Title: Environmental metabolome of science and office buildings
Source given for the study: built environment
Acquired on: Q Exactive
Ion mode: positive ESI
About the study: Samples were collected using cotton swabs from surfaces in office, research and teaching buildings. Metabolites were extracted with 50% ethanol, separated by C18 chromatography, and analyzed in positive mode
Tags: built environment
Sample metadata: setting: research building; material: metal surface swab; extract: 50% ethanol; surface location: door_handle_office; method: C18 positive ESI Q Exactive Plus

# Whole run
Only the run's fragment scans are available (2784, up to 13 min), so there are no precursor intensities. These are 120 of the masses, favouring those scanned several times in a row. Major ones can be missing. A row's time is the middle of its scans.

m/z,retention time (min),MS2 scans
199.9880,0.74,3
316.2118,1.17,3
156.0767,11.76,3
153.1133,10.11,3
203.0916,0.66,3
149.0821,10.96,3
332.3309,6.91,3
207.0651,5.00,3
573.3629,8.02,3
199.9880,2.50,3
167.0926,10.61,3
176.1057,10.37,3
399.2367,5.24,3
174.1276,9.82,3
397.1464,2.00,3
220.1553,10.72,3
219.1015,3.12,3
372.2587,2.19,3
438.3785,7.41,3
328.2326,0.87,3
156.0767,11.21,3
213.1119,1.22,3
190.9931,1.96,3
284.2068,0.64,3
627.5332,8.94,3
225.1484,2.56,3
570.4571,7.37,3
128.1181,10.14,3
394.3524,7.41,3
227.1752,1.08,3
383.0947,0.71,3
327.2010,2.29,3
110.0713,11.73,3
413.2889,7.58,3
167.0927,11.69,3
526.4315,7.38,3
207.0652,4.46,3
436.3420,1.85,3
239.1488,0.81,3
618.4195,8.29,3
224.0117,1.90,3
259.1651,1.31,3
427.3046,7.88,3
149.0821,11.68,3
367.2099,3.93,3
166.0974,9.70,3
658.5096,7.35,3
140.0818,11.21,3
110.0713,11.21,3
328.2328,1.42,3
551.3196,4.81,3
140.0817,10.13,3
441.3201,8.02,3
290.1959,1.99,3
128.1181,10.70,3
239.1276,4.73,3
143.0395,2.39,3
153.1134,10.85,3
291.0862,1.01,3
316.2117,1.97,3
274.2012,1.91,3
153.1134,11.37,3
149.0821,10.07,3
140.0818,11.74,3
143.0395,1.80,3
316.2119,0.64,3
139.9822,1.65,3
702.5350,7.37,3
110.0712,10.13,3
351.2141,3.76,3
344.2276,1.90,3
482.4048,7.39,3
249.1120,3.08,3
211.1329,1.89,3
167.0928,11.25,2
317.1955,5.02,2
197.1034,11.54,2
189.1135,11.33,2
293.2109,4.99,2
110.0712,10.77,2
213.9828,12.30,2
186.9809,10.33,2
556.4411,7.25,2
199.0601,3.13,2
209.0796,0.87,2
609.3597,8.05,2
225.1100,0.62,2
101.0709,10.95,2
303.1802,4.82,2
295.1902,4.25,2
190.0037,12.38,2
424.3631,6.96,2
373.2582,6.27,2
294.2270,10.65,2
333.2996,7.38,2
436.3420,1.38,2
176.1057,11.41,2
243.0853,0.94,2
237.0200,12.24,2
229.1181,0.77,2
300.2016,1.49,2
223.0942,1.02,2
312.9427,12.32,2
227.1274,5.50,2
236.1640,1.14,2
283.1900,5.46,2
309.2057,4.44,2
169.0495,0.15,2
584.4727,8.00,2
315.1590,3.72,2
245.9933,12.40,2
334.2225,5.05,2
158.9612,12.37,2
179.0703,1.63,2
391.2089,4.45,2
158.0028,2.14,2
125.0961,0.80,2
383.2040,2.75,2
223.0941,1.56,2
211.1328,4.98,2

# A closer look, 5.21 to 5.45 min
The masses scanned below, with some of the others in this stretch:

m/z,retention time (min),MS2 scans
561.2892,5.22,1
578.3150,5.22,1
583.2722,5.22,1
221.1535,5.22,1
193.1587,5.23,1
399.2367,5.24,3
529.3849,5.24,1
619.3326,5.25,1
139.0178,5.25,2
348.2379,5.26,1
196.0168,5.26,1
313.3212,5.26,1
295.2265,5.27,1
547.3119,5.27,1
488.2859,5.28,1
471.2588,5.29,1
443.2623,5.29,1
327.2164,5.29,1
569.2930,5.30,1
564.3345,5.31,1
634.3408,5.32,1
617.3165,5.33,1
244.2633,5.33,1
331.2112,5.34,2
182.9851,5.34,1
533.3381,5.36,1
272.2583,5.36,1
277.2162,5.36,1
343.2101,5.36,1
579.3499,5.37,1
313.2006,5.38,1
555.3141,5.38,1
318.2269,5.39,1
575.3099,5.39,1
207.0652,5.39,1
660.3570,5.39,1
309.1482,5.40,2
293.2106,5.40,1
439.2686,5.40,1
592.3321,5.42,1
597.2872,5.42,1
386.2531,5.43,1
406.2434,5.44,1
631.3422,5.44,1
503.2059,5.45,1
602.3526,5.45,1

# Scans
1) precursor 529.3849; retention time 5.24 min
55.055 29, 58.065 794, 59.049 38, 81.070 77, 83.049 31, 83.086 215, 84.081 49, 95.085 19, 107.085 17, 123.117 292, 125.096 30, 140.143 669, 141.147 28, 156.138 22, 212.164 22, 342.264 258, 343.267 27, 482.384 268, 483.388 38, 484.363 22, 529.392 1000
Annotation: Formula candidates: C28H53N2O7+, score 0.65. Under C28H53N2O7+: peaks explained: 342.264 C19H36NO4+, 140.143 C9H18N+, 123.117 C9H15+, 84.081 C5H10N+, 83.086 C6H11+, 81.070 C6H9+, 59.049 C3H7O+, 58.065 C3H8N+. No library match.

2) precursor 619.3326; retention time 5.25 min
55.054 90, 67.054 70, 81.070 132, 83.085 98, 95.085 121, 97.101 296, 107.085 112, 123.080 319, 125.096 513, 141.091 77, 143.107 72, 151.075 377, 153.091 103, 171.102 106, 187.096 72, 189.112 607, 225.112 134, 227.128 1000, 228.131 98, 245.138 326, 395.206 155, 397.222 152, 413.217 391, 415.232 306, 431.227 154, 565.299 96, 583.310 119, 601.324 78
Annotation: Ion formula probably C30H51O13+. Confidence 0.88.
Fragment ions: 55.054 C4H7+ | 67.054 C5H7+ | 81.070 C6H9+ | 83.085 C6H11+ | 95.085 C7H11+ | 97.101 C7H13+ | 107.085 C8H11+ | 123.080 C8H11O+ | 125.096 C8H13O+ | 141.091 C8H13O2+ | 143.107 C8H15O2+ | 151.075 C9H11O2+ | 153.091 C9H13O2+ | 171.102 C9H15O3+ | 187.096 C9H15O4+ | 189.112 C9H17O4+ | 225.112 C12H17O4+ | 227.128 C12H19O4+ | 245.138 C12H21O5+ | 395.206 C21H31O7+ | 397.222 C21H33O7+ | 413.217 C21H33O8+ | 415.232 C21H35O8+ | 431.227 C21H35O9+ | 565.299 C30H45O10+ (loss of 3 H2O) | 583.310 C30H47O11+ (loss of 2 H2O)

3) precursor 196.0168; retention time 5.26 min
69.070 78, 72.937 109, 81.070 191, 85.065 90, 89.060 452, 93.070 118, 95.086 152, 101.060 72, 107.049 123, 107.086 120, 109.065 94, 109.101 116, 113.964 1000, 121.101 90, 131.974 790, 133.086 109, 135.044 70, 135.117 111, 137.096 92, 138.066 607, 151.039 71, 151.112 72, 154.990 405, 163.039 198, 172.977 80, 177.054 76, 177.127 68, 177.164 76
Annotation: Likely iron adduct ion: FeC6H10N3O+. Confidence 0.73.

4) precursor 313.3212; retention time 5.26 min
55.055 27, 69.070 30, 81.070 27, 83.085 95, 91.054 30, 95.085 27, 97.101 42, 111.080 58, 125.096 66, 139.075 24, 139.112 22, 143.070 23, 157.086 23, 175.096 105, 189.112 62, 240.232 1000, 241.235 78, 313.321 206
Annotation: Ion C19H41N2O+, likely [M]+ of C19H41N2O; structure open. Confidence 0.71.
Fragment ions: 83.085 C6H11+ | 97.101 C7H13+ | 111.080 C7H11O+ | 125.096 C8H13O+ | 240.232 C15H30NO+ (loss of C4H11N) | 313.321 C19H41N2O+ (precursor)

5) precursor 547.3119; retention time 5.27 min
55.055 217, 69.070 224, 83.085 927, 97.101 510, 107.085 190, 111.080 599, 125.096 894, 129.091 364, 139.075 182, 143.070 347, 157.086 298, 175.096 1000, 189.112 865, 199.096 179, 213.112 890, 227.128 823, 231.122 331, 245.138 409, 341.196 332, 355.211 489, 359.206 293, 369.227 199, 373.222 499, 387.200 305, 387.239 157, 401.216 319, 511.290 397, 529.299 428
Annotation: Ion formula probably C27H47O11+.
Fragment ions: 55.055 C4H7+ | 69.070 C5H9+ | 83.085 C6H11+ | 97.101 C7H13+ | 107.085 C8H11+ | 111.080 C7H11O+ | 125.096 C8H13O+ | 129.091 C7H13O2+ | 139.075 C8H11O2+ | 143.070 C7H11O3+ | 157.086 C8H13O3+ | 175.096 C8H15O4+ | 189.112 C9H17O4+ | 199.096 C10H15O4+ | 213.112 C11H17O4+ | 227.128 C12H19O4+ | 231.122 C11H19O5+ | 245.138 C12H21O5+ | 341.196 C18H29O6+ | 355.211 C19H31O6+ | 359.206 C18H31O7+ | 369.227 C20H33O6+ | 373.222 C19H33O7+ | 387.200 C19H31O8+ | 387.239 C20H35O7+ | 401.216 C20H33O8+ | 511.290 C27H43O9+ (loss of 2 H2O) | 529.299 C27H45O10+ (loss of H2O)

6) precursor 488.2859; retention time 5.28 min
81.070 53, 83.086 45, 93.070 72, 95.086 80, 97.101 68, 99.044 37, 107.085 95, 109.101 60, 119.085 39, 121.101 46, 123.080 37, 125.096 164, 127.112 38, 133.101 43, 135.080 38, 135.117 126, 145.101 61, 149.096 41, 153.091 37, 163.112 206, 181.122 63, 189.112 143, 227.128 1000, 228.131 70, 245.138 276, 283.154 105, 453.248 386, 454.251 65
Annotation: Ion formula probably C24H42NO9+. Another ion of the same compound would help confirm this. Confidence 0.64.
Fragment ions: 81.070 C6H9+ | 83.086 C6H11+ | 93.070 C7H9+ | 95.086 C7H11+ | 97.101 C7H13+ | 107.085 C8H11+ | 109.101 C8H13+ | 121.101 C9H13+ | 125.096 C8H13O+ | 133.101 C10H13+ | 135.117 C10H15+ | 145.101 C11H13+ | 149.096 C10H13O+ | 163.112 C11H15O+ | 181.122 C11H17O2+ | 189.112 C9H17O4+ | 227.128 C12H19O4+ | 245.138 C12H21O5+ | 283.154 C15H23O5+ | 453.248 C24H37O8+ (loss of H2O + NH3)

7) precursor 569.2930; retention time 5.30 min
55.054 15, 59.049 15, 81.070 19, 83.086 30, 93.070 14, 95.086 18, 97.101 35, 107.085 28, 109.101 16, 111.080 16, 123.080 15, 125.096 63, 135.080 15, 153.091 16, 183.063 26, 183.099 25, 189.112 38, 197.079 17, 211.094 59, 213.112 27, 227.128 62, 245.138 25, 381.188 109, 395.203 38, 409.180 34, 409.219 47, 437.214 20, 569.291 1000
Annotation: Ion formula probably C27H46NaO11+. Confidence 0.64.
Fragment ions: 55.054 C4H7+ | 59.049 C3H7O+ | 81.070 C6H9+ | 83.086 C6H11+ | 93.070 C7H9+ | 95.086 C7H11+ | 97.101 C7H13+ | 107.085 C8H11+ | 109.101 C8H13+ | 111.080 C7H11O+ | 123.080 C8H11O+ | 125.096 C8H13O+ | 135.080 C9H11O+ | 153.091 C9H13O2+ | 183.063 C7H12NaO4+ | 183.099 C8H16NaO3+ | 189.112 C9H17O4+ | 197.079 C8H14NaO4+ | 211.094 C9H16NaO4+ | 213.112 C11H17O4+ | 227.128 C12H19O4+ | 245.138 C12H21O5+ | 381.188 C18H30NaO7+ | 395.203 C19H32NaO7+ | 409.219 C20H34NaO7+ | 437.214 C21H34NaO8+ | 569.291 C27H46NaO11+ (precursor)

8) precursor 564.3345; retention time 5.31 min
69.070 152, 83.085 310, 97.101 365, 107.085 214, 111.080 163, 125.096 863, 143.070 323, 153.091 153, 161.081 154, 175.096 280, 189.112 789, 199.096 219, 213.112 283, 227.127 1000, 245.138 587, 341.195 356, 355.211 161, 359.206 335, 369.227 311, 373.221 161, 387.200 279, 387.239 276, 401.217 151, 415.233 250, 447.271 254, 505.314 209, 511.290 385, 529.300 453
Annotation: Low-mass fragments fit 161.081 C7H13O4+, 143.070 C7H11O3+, 125.096 C8H13O+, 111.080 C7H11O+, 107.085 C8H11+, 97.101 C7H13+, 83.085 C6H11+, 69.070 C5H9+. Formula: undetermined. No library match.

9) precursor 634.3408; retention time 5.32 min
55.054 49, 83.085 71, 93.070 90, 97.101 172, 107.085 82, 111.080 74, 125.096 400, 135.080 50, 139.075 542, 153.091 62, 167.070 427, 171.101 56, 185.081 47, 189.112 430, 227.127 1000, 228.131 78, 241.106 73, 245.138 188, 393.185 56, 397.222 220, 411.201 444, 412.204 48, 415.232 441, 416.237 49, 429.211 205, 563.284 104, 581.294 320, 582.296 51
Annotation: Ion formula probably C30H52NO13+. Confidence 0.69.
Fragment ions: 55.054 C4H7+ | 83.085 C6H11+ | 93.070 C7H9+ | 97.101 C7H13+ | 107.085 C8H11+ | 111.080 C7H11O+ | 125.096 C8H13O+ | 135.080 C9H11O+ | 139.075 C8H11O2+ | 153.091 C9H13O2+ | 167.070 C9H11O3+ | 171.101 C9H15O3+ | 185.081 C9H13O4+ | 189.112 C9H17O4+ | 227.127 C12H19O4+ | 241.106 C12H17O5+ | 245.138 C12H21O5+ | 397.222 C21H33O7+ | 411.201 C21H31O8+ | 415.232 C21H35O8+ | 429.211 C21H33O9+ | 563.284 C30H43O10+ | 581.294 C30H45O11+ (loss of 2 H2O + NH3)

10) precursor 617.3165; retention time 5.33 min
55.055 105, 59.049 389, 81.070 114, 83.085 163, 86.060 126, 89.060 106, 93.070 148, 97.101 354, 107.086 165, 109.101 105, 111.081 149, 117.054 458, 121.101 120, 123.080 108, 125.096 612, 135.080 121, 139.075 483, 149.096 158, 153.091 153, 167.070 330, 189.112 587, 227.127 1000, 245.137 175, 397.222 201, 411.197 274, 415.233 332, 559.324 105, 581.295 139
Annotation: Ion formula probably C30H49O13+.
Fragment ions: 55.055 C4H7+ | 59.049 C3H7O+ | 81.070 C6H9+ | 83.085 C6H11+ | 89.060 C4H9O2+ | 93.070 C7H9+ | 97.101 C7H13+ | 107.086 C8H11+ | 109.101 C8H13+ | 111.081 C7H11O+ | 117.054 C5H9O3+ | 121.101 C9H13+ | 123.080 C8H11O+ | 125.096 C8H13O+ | 135.080 C9H11O+ | 139.075 C8H11O2+ | 149.096 C10H13O+ | 153.091 C9H13O2+ | 167.070 C9H11O3+ | 189.112 C9H17O4+ | 227.127 C12H19O4+ | 245.137 C12H21O5+ | 397.222 C21H33O7+ | 415.233 C21H35O8+ | 581.295 C30H45O11+ (loss of 2 H2O)

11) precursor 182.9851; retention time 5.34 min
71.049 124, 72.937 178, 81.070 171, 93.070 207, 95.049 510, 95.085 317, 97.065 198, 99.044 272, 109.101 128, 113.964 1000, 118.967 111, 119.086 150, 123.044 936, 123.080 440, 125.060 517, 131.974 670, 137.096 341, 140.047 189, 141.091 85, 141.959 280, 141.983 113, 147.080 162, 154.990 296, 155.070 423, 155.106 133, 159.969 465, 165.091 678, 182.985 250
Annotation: Likely iron adduct ion: FeC5H7N2O2+. Confidence 0.93.

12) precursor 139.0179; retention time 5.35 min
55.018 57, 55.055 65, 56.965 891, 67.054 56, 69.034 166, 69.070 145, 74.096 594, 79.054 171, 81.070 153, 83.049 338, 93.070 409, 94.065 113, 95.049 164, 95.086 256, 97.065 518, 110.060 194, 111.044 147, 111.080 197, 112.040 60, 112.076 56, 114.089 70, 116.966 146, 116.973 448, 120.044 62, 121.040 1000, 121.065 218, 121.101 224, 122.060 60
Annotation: Low-mass fragments fit 55.055 C4H7+. Formula: undetermined. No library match.

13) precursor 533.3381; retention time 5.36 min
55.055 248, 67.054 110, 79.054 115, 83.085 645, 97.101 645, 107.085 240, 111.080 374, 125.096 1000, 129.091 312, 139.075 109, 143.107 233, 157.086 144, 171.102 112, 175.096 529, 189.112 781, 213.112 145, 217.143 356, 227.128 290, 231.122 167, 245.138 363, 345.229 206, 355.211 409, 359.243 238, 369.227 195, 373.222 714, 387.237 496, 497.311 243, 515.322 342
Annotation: Low-mass fragments fit 171.102 C9H15O3+, 157.086 C8H13O3+, 143.107 C8H15O2+, 139.075 C8H11O2+, 129.091 C7H13O2+, 125.096 C8H13O+, 111.080 C7H11O+, 107.085 C8H11+, 97.101 C7H13+, 83.085 C6H11+, 79.054 C6H7+, 67.054 C5H7+, 55.055 C4H7+. Formula: undetermined. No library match.

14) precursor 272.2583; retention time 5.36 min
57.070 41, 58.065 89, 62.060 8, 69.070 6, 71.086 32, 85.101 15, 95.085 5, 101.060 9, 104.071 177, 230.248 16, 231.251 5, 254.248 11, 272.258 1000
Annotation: [M+H]+ of C16H33NO2; probably 2-(Dodecyldimethylammonio)acetate, CCCCCCCCCCCC[N+](C)(C)CC(=O)[O-] or a near isomer. Confidence 0.82.
Fragment ions: 57.070 C4H9+ | 58.065 C3H8N+ | 62.060 C2H8NO+ | 71.086 C5H11+ | 85.101 C6H13+ | 101.060 C5H9O2+ | 104.071 C4H10NO2+ | 230.248 C14H32NO+ (loss of C2H2O) | 254.248 C16H32NO+ (loss of H2O) | 272.258 C16H34NO2+ (precursor)

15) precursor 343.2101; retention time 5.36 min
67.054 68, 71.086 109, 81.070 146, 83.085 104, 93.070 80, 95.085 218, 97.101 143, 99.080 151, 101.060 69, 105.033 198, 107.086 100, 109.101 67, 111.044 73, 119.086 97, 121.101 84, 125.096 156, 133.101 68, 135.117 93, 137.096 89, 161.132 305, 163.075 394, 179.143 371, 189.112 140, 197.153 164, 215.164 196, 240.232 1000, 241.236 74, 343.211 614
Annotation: Ion formula probably C18H31O6+. This scan alone may not settle the call. Confidence 0.70.
Fragment ions: 67.054 C5H7+ | 71.086 C5H11+ | 81.070 C6H9+ | 83.085 C6H11+ | 93.070 C7H9+ | 95.085 C7H11+ | 97.101 C7H13+ | 99.080 C6H11O+ | 101.060 C5H9O2+ | 105.033 C7H5O+ | 107.086 C8H11+ | 109.101 C8H13+ | 111.044 C6H7O2+ | 119.086 C9H11+ | 121.101 C9H13+ | 125.096 C8H13O+ | 133.101 C10H13+ | 135.117 C10H15+ | 137.096 C9H13O+ | 161.132 C12H17+ | 163.075 C10H11O2+ | 179.143 C12H19O+ | 189.112 C9H17O4+ | 197.153 C12H21O2+ | 215.164 C12H23O3+ | 343.211 C18H31O6+ (precursor)

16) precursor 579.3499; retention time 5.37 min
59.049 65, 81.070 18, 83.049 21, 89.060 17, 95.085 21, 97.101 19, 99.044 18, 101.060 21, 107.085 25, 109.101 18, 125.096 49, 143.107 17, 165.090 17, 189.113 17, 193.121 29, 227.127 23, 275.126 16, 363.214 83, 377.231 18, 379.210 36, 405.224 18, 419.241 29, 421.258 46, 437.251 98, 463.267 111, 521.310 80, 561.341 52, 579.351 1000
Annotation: Losses from the precursor: H2O to 561.341. Formula candidates: C30H52NaO9+, score 0.58. If right, neutral C30H52O9, [M+Na]+. Under C30H52NaO9+: peaks explained: 561.341 C30H50NaO8+, 463.267 C24H40NaO7+, 437.251 C22H38NaO7+, 421.258 C24H37O6+, 419.241 C22H36NaO6+, 405.224 C21H34NaO6+, 379.210 C19H32NaO6+, 377.231 C22H33O5+, 363.214 C19H32NaO5+, 275.126 C14H20NaO4+, 227.127 C12H19O4+, 193.121 C10H18NaO2+, 189.113 C9H17O4+, 165.090 C10H13O2+, 143.107 C8H15O2+, 125.096 C8H13O+, 109.101 C8H13+, 107.085 C8H11+, 101.060 C5H9O2+, 99.044 C5H7O2+, 97.101 C7H13+, 95.085 C7H11+, 89.060 C4H9O2+, 83.049 C5H7O+, 81.070 C6H9+, 59.049 C3H7O+. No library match.

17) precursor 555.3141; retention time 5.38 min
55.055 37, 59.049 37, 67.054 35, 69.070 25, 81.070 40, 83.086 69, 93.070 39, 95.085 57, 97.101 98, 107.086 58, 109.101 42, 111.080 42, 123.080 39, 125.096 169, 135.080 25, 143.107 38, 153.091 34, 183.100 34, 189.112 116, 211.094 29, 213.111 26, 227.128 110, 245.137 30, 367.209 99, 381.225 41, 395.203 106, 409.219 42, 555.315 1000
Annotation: Ion formula probably C27H48NaO10+.
Fragment ions: 55.055 C4H7+ | 59.049 C3H7O+ | 67.054 C5H7+ | 69.070 C5H9+ | 81.070 C6H9+ | 83.086 C6H11+ | 93.070 C7H9+ | 95.085 C7H11+ | 97.101 C7H13+ | 107.086 C8H11+ | 109.101 C8H13+ | 111.080 C7H11O+ | 123.080 C8H11O+ | 125.096 C8H13O+ | 135.080 C9H11O+ | 143.107 C8H15O2+ | 153.091 C9H13O2+ | 183.100 C8H16NaO3+ | 189.112 C9H17O4+ | 211.094 C9H16NaO4+ | 227.128 C12H19O4+ | 245.137 C12H21O5+ | 367.209 C18H32NaO6+ | 381.225 C19H34NaO6+ | 395.203 C19H32NaO7+ | 409.219 C20H34NaO7+ | 555.315 C27H48NaO10+ (precursor)

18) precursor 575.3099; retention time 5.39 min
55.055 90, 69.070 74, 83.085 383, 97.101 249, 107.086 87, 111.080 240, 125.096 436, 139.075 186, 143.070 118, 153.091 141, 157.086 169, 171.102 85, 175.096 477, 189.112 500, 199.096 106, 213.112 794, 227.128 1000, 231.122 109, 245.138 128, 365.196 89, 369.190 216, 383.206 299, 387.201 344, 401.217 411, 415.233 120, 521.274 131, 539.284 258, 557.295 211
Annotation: Low-mass fragments fit 171.102 C9H15O3+, 157.086 C8H13O3+, 153.091 C9H13O2+, 143.070 C7H11O3+, 139.075 C8H11O2+, 125.096 C8H13O+, 111.080 C7H11O+, 107.086 C8H11+, 97.101 C7H13+, 83.085 C6H11+, 69.070 C5H9+, 55.055 C4H7+. Formula: undetermined. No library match.

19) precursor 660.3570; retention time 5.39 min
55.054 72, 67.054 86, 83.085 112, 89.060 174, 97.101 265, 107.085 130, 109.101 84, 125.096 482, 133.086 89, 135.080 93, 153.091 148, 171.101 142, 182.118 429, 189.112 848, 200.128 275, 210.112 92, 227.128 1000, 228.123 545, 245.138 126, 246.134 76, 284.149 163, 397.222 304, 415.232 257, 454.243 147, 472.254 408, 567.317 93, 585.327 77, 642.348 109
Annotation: Ion C32H54NO13+, likely [M+H]+ of C32H53NO13; structure open. Confidence 0.80.
Fragment ions: 55.054 C4H7+ | 67.054 C5H7+ | 83.085 C6H11+ | 89.060 C4H9O2+ | 97.101 C7H13+ | 107.085 C8H11+ | 109.101 C8H13+ | 125.096 C8H13O+ | 133.086 C6H13O3+ | 135.080 C9H11O+ | 153.091 C9H13O2+ | 171.101 C9H15O3+ | 182.118 C10H16NO2+ | 189.112 C9H17O4+ | 200.128 C10H18NO3+ | 210.112 C11H16NO3+ | 227.128 C12H19O4+ | 228.123 C11H18NO4+ | 245.138 C12H21O5+ | 246.134 C11H20NO5+ | 284.149 C14H22NO5+ | 397.222 C21H33O7+ | 415.232 C21H35O8+ | 454.243 C23H36NO8+ | 472.254 C23H38NO9+ | 567.317 C30H47O10+ (loss of C2H7NO3) | 585.327 C30H49O11+ (loss of C2H5NO2) | 642.348 C32H52NO12+ (loss of H2O)

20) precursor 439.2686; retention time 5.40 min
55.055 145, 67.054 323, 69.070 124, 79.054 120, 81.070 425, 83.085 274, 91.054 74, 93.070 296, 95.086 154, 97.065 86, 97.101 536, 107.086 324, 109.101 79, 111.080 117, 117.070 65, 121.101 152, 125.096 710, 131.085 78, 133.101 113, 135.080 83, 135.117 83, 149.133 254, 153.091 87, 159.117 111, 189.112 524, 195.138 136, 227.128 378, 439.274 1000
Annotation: Formula candidates: C24H39O7+, score 0.87. If right, neutral C24H38O7, [M+H]+. Under C24H39O7+: peaks explained: 227.128 C12H19O4+, 195.138 C12H19O2+, 189.112 C9H17O4+, 159.117 C12H15+, 153.091 C9H13O2+, 149.133 C11H17+, 135.117 C10H15+, 135.080 C9H11O+, 133.101 C10H13+, 131.085 C10H11+, 125.096 C8H13O+, 121.101 C9H13+, 117.070 C9H9+, 111.080 C7H11O+, 109.101 C8H13+, 107.086 C8H11+, 97.101 C7H13+, 97.065 C6H9O+, 95.086 C7H11+, 93.070 C7H9+, 91.054 C7H7+, 83.085 C6H11+, 81.070 C6H9+, 79.054 C6H7+, 69.070 C5H9+, 67.054 C5H7+, 55.055 C4H7+. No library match.

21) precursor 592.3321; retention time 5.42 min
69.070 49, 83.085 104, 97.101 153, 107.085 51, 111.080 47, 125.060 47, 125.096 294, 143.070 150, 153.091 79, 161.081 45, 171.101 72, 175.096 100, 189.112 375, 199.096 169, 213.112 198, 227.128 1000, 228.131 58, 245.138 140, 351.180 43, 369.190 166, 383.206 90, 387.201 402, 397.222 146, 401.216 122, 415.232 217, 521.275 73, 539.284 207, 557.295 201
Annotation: Ion formula probably C28H50NO12+.
Fragment ions: 69.070 C5H9+ | 83.085 C6H11+ | 97.101 C7H13+ | 107.085 C8H11+ | 111.080 C7H11O+ | 125.060 C7H9O2+ | 125.096 C8H13O+ | 143.070 C7H11O3+ | 153.091 C9H13O2+ | 161.081 C7H13O4+ | 171.101 C9H15O3+ | 175.096 C8H15O4+ | 189.112 C9H17O4+ | 199.096 C10H15O4+ | 213.112 C11H17O4+ | 227.128 C12H19O4+ | 245.138 C12H21O5+ | 369.190 C19H29O7+ | 383.206 C20H31O7+ | 387.201 C19H31O8+ | 397.222 C21H33O7+ | 401.216 C20H33O8+ | 415.232 C21H35O8+ | 521.275 C28H41O9+ | 539.284 C28H43O10+ (loss of 2 H2O + NH3) | 557.295 C28H45O11+ (loss of H2O + NH3)

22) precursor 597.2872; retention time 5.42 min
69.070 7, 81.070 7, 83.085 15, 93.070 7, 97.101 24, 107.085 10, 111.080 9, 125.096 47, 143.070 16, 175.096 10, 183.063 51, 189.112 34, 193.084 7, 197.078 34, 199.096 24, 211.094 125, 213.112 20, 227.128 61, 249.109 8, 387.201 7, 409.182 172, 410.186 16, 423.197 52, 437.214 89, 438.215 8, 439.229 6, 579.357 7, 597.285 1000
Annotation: Ion formula probably C28H46NaO12+.
Fragment ions: 81.070 C6H9+ | 83.085 C6H11+ | 97.101 C7H13+ | 107.085 C8H11+ | 111.080 C7H11O+ | 125.096 C8H13O+ | 143.070 C7H11O3+ | 175.096 C8H15O4+ | 183.063 C7H12NaO4+ | 189.112 C9H17O4+ | 197.078 C8H14NaO4+ | 199.096 C10H15O4+ | 211.094 C9H16NaO4+ | 213.112 C11H17O4+ | 227.128 C12H19O4+ | 249.109 C12H18NaO4+ | 387.201 C19H31O8+ | 409.182 C19H30NaO8+ | 437.214 C21H34NaO8+ | 597.285 C28H46NaO12+ (precursor)

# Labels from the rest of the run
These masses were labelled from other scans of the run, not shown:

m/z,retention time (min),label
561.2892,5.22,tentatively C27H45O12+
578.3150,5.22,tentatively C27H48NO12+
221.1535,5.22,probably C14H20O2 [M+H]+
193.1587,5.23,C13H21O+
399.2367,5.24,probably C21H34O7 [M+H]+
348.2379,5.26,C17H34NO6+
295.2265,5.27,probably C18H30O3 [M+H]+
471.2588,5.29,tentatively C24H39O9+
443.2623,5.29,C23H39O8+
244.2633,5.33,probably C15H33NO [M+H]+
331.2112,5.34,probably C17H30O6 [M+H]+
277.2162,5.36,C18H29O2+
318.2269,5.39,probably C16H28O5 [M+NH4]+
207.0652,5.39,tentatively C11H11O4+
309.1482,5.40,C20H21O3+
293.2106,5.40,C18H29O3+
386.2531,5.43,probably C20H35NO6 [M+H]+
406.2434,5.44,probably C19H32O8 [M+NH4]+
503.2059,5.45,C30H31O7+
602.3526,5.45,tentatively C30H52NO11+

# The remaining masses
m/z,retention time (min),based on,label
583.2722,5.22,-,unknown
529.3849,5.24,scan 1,unknown
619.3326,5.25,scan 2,tentatively C30H51O13+
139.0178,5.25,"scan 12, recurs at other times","unknown (perhaps background, or a peak's tail)"
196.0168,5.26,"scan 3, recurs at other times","probably an iron adduct ion (perhaps background, or a peak's tail)"
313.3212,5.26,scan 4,probably C19H41N2O [M]+
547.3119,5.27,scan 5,tentatively C27H47O11+
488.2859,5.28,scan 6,tentatively C24H42NO9+
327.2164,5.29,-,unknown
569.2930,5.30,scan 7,tentatively C27H46NaO11+
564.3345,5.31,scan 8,unknown
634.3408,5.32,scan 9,tentatively C30H52NO13+
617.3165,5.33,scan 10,tentatively C30H49O13+
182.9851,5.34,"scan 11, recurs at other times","probably an iron adduct ion (perhaps background, or a peak's tail)"
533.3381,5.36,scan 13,unknown
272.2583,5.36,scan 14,"likely 2-(Dodecyldimethylammonio)acetate or an isomer, C16H33NO2 [M+H]+, usually a lab contaminant"
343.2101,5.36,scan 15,tentatively C18H31O6+
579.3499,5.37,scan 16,unknown
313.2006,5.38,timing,probably [M+H-H2O]+ of the molecule that gives 331.2112 (C17H30O6)
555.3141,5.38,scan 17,tentatively C27H48NaO10+
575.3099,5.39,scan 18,unknown
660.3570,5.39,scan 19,probably C32H53NO13 [M+H]+
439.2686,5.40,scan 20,unknown
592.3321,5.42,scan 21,tentatively C28H50NO12+
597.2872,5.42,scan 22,tentatively C28H46NaO12+
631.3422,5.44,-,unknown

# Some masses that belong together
- At 5.34 min, 2 masses probably come from one molecule, C17H30O6: 331.2112 [M+H]+ and 313.2006 [M+H-H2O]+.